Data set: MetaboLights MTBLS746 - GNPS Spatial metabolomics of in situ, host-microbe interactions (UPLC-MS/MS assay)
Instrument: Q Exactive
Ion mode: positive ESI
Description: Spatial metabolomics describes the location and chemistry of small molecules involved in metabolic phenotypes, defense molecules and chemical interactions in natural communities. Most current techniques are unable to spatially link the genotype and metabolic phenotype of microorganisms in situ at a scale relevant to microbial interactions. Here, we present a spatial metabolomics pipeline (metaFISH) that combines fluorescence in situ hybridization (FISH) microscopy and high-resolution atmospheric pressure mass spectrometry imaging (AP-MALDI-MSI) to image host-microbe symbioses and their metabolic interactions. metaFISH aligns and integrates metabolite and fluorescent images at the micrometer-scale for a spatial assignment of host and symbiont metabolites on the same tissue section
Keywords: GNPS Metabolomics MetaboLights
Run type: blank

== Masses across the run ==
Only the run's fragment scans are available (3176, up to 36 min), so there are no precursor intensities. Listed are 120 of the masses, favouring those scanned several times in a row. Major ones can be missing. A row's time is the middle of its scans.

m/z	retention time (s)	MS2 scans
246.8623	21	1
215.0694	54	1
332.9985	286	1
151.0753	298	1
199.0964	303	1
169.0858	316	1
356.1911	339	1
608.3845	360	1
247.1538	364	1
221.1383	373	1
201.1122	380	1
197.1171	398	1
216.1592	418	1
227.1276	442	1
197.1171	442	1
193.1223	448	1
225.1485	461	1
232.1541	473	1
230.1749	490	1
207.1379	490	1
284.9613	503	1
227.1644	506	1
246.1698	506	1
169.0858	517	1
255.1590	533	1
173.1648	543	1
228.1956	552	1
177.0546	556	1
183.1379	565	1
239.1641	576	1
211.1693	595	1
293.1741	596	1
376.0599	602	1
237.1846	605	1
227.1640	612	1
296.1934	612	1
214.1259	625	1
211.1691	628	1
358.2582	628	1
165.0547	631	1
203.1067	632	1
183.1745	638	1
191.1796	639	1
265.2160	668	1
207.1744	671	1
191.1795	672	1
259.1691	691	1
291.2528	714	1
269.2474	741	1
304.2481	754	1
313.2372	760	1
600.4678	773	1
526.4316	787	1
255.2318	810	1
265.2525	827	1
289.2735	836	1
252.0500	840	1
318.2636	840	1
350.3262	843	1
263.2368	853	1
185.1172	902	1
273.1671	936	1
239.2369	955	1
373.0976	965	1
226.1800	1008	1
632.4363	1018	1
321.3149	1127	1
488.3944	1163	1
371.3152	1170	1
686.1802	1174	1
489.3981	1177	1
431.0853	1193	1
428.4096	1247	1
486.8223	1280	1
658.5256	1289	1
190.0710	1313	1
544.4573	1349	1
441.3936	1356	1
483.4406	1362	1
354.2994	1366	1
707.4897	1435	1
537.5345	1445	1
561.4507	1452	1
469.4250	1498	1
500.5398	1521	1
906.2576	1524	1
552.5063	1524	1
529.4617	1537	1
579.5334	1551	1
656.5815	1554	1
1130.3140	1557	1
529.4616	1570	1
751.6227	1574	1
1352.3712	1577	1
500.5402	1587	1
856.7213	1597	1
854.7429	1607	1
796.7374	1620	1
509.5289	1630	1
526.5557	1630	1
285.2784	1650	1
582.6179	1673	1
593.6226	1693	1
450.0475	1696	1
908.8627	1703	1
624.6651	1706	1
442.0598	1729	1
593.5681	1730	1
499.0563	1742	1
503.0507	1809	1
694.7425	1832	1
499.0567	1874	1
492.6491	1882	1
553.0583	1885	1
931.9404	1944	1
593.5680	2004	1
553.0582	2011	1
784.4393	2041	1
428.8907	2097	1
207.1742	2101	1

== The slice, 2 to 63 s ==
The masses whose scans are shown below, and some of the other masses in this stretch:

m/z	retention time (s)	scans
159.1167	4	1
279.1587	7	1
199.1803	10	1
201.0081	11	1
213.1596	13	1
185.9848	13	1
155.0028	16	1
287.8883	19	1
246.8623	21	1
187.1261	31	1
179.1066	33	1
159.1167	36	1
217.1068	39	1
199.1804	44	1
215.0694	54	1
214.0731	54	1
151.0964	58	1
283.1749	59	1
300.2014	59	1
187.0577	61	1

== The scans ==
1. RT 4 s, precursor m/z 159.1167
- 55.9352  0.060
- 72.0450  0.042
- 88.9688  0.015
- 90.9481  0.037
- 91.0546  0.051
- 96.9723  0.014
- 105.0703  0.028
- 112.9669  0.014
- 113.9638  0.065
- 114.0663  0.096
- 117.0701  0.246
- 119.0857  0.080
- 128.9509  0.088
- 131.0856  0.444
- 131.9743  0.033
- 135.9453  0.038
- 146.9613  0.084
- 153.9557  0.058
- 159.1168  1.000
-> Ion formula C12H15+; adduct and structure open.
Peaks:
  91.0546 C7H7+ (loss of C5H8)
  105.0703 C8H9+ (loss of C4H6)
  117.0701 C9H9+ (loss of C3H6)
  119.0857 C9H11+ (loss of C3H4)
  131.0856 C10H11+ (loss of C2H4)
  159.1168 C12H15+ (precursor)

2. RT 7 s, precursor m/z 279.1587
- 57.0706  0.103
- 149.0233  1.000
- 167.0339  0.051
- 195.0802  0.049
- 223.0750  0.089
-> Tentatively MEHP, CCCCC(CC)COC(=O)c1ccccc1C(=O)O or a related isomer (C16H22O4, [M+H]+). Class: Benzene and substituted derivatives.
Peaks:
  57.0706 C4H9+
  149.0233 C8H5O3+
  167.0339 C8H7O4+
  195.0802 C14H11O+
Ranked candidates for C16H22O4 [M+H]+:
  0.32 MEHP, CCCCC(CC)COC(=O)c1ccccc1C(=O)O
  0.04 Octyl hydrogen phthalate, CCCCCCCCOC(=O)c1ccccc1C(=O)O
  0.64 not listed

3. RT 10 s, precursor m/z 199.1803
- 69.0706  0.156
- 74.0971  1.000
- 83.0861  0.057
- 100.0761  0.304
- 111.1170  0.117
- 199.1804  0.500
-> Likely formula C11H22N2O ([M+H]+, ion C11H23N2O+). Class: Organic carbonic acids and derivatives.
Peaks:
  69.0706 C5H9+
  74.0971 C4H12N+
  83.0861 C6H11+
  100.0761 C5H10NO+ (loss of C6H13N)
  111.1170 C8H15+ (loss of C3H8N2O)
  199.1804 C11H23N2O+ (precursor)
Ranked candidates for C11H22N2O [M+H]+:
  0.20 3-cyclohexyl-1,1-diethylurea, CCN(CC)C(=O)NC1CCCCC1
  0.80 not listed

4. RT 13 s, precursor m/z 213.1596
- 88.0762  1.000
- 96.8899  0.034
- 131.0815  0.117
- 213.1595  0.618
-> Likely formula C11H20N2O2 ([M+H]+, ion C11H21N2O2+). Class: Oxazinanes.
Peaks:
  88.0762 C4H10NO+
  131.0815 C5H11N2O2+ (loss of C6H10)
  213.1595 C11H21N2O2+ (precursor)
Ranked candidates for C11H20N2O2 [M+H]+:
  0.25 N-cyclohexylmorpholine-4-carboxamide, O=C(NC1CCCCC1)N1CCOCC1
  0.75 not listed

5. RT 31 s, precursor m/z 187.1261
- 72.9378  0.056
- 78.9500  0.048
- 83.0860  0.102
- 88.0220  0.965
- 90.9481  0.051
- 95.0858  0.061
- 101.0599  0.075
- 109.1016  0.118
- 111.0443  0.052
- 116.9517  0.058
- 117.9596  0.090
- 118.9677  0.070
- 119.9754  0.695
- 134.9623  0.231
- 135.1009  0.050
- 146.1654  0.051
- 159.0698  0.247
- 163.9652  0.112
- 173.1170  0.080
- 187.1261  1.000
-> Best ion formula, uncertain: C9H19N2S+. This spectrum alone may not be enough to confirm it.

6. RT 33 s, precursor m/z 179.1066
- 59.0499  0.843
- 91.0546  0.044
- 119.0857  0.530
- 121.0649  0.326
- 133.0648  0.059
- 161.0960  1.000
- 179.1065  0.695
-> Likely formula C11H14O2 ([M+H]+, ion C11H15O2+). Class: Organooxygen compounds.
Peaks:
  59.0499 C3H7O+
  91.0546 C7H7+ (loss of C4H8O2)
  119.0857 C9H11+ (loss of C2H4O2)
  121.0649 C8H9O+ (loss of C3H6O)
  133.0648 C9H9O+ (loss of C2H6O)
  161.0960 C11H13O+ (loss of H2O)
  179.1065 C11H15O2+ (precursor)
Ranked candidates for C11H14O2 [M+H]+:
  0.31 1-[4-(2-hydroxypropan-2-yl)phenyl]ethanone, CC(=O)c1ccc(C(C)(C)O)cc1
  0.08 1-[3-(2-hydroxypropan-2-yl)phenyl]ethanone, CC(=O)c1cccc(C(C)(C)O)c1
  0.61 not listed

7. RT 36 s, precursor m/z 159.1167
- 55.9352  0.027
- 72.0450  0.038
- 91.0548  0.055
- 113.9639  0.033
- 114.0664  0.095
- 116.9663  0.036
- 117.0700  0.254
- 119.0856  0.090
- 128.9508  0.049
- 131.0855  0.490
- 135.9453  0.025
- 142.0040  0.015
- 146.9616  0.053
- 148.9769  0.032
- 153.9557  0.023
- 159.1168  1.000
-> Ion formula C12H15+; adduct and structure open.
Peaks:
  91.0548 C7H7+ (loss of C5H8)
  117.0700 C9H9+ (loss of C3H6)
  119.0856 C9H11+ (loss of C3H4)
  131.0855 C10H11+ (loss of C2H4)
  159.1168 C12H15+ (precursor)

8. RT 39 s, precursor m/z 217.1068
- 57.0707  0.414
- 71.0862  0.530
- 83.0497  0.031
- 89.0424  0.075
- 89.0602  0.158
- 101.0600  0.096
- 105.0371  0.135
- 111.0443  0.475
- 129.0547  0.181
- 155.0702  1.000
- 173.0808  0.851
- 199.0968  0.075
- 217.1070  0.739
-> Best ion formula, uncertain: C10H17O5+. A better scan would help confirm this.
Peaks:
  57.0707 C4H9+
  71.0862 C5H11+
  89.0602 C4H9O2+
  101.0600 C5H9O2+
  111.0443 C6H7O2+
  129.0547 C6H9O3+ (loss of C4H8O2)
  155.0702 C8H11O3+ (loss of C2H6O2)
  173.0808 C8H13O4+ (loss of C2H4O)
  199.0968 C10H15O4+ (loss of H2O)
  217.1070 C10H17O5+ (precursor)

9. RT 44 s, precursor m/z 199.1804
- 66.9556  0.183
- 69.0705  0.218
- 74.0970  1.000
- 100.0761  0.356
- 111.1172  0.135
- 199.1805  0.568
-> Likely formula C11H22N2O ([M+H]+, ion C11H23N2O+). Class: Organic carbonic acids and derivatives.
Peaks:
  69.0705 C5H9+
  74.0970 C4H12N+
  100.0761 C5H10NO+ (loss of C6H13N)
  111.1172 C8H15+ (loss of C3H8N2O)
  199.1805 C11H23N2O+ (precursor)
Ranked candidates for C11H22N2O [M+H]+:
  0.20 3-cyclohexyl-1,1-diethylurea, CCN(CC)C(=O)NC1CCCCC1
  0.80 not listed

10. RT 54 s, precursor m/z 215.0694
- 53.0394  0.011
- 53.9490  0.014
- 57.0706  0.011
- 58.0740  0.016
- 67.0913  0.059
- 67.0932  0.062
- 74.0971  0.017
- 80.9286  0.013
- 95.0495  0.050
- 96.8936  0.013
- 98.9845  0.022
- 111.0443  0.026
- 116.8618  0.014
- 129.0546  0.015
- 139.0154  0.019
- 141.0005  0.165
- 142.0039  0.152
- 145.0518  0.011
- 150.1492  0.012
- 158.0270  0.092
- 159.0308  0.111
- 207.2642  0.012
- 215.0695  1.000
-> Small ions: 111.0443 C6H7O2+, 95.0495 C6H7O+, 74.0971 C4H12N+, 57.0706 C4H9+, 53.0394 C4H5+. No confident formula. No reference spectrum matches.

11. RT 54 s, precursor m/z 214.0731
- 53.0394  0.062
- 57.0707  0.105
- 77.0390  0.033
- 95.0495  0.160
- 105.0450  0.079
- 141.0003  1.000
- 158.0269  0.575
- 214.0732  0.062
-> Small ions: 105.0450 C6H5N2+, 95.0495 C6H7O+, 57.0707 C4H9+, 53.0394 C4H5+. No confident formula. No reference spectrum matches.

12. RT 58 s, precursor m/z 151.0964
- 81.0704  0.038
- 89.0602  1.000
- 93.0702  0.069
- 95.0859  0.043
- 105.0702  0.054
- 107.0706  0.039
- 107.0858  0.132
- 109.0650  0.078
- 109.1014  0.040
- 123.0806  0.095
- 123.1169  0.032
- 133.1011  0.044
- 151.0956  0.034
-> Tentatively Triethylene glycol, OCCOCCOCCO or a related isomer (C6H14O4, [M+H]+). Class: Organooxygen compounds.
Peaks:
  89.0602 C4H9O2+ (loss of C2H6O2)
  151.0956 C6H15O4+ (precursor)
Ranked candidates for C6H14O4 [M+H]+:
  0.46 Triethylene glycol, OCCOCCOCCO
  0.54 not listed

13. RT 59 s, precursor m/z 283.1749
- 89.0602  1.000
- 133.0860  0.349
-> [M+H]+ of C12H26O7; best candidate, uncertain: Hexaethylene glycol, OCCOCCOCCOCCOCCOCCO. Class: Organooxygen compounds.
Peaks:
  89.0602 C4H9O2+
  133.0860 C6H13O3+
Ranked candidates for C12H26O7 [M+H]+:
  0.64 Hexaethylene glycol, OCCOCCOCCOCCOCCOCCO
  0.36 not listed

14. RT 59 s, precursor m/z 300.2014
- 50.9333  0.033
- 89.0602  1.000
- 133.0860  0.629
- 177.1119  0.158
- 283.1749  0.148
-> Elutes with scan 13, and together they fit one molecule, C12H26O7, as [M+H]+ there and [M+NH4]+ here. [M+NH4]+ of C12H26O7: Hexaethylene glycol, OCCOCCOCCOCCOCCOCCO, or an isomer much like it.
Peaks:
  89.0602 C4H9O2+
  133.0860 C6H13O3+
  283.1749 C12H27O7+ (loss of NH3)
Ranked candidates for C12H26O7 [M+NH4]+:
  0.47 Hexaethylene glycol, OCCOCCOCCOCCOCCOCCO
  0.53 not listed

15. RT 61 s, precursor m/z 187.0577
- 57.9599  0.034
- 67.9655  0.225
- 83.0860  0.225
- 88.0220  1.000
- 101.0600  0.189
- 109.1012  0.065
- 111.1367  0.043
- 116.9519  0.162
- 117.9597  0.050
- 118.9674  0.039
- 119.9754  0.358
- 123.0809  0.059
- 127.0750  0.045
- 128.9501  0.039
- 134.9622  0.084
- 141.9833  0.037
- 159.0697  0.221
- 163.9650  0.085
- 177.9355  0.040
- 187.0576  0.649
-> Best ion formula, uncertain: C6H12NaO5+. This spectrum alone may not be enough to confirm it.

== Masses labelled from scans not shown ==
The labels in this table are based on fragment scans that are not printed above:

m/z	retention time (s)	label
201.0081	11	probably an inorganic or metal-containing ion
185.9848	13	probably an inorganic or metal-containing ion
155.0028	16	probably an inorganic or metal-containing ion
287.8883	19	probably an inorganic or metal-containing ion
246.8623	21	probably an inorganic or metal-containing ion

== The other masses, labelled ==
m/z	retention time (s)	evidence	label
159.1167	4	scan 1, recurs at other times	C12H15+ (perhaps background, or a peak's tail)
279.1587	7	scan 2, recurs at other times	tentatively MEHP or an isomer, C16H22O4 [M+H]+, usually a lab contaminant (perhaps background, or a peak's tail)
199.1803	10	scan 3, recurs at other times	probably C11H22N2O [M+H]+ (perhaps background, or a peak's tail)
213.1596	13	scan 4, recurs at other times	probably C11H20N2O2 [M+H]+ (perhaps background, or a peak's tail)
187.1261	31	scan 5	tentatively C9H19N2S+
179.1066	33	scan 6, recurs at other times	probably C11H14O2 [M+H]+ (perhaps background, or a peak's tail)
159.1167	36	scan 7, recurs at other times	C12H15+ (perhaps background, or a peak's tail)
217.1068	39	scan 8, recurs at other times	tentatively C10H17O5+ (perhaps background, or a peak's tail)
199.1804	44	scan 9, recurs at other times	probably C11H22N2O [M+H]+ (perhaps background, or a peak's tail)
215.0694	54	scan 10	not assigned
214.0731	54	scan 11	not assigned
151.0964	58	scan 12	tentatively Triethylene glycol or an isomer, C6H14O4 [M+H]+, usually a lab contaminant
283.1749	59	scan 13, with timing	probably [M+H]+ of the molecule that gives 300.2014 (Hexaethylene glycol or an isomer), usually a lab contaminant
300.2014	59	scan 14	Hexaethylene glycol or an isomer, C12H26O7 [M+NH4]+, usually a lab contaminant
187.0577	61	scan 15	tentatively C6H12NaO5+

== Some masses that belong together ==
- At 59 s, 2 masses probably come from one molecule, Hexaethylene glycol or an isomer (C12H26O7), usually a lab contaminant: 300.2014 [M+NH4]+ and 283.1749 [M+H]+.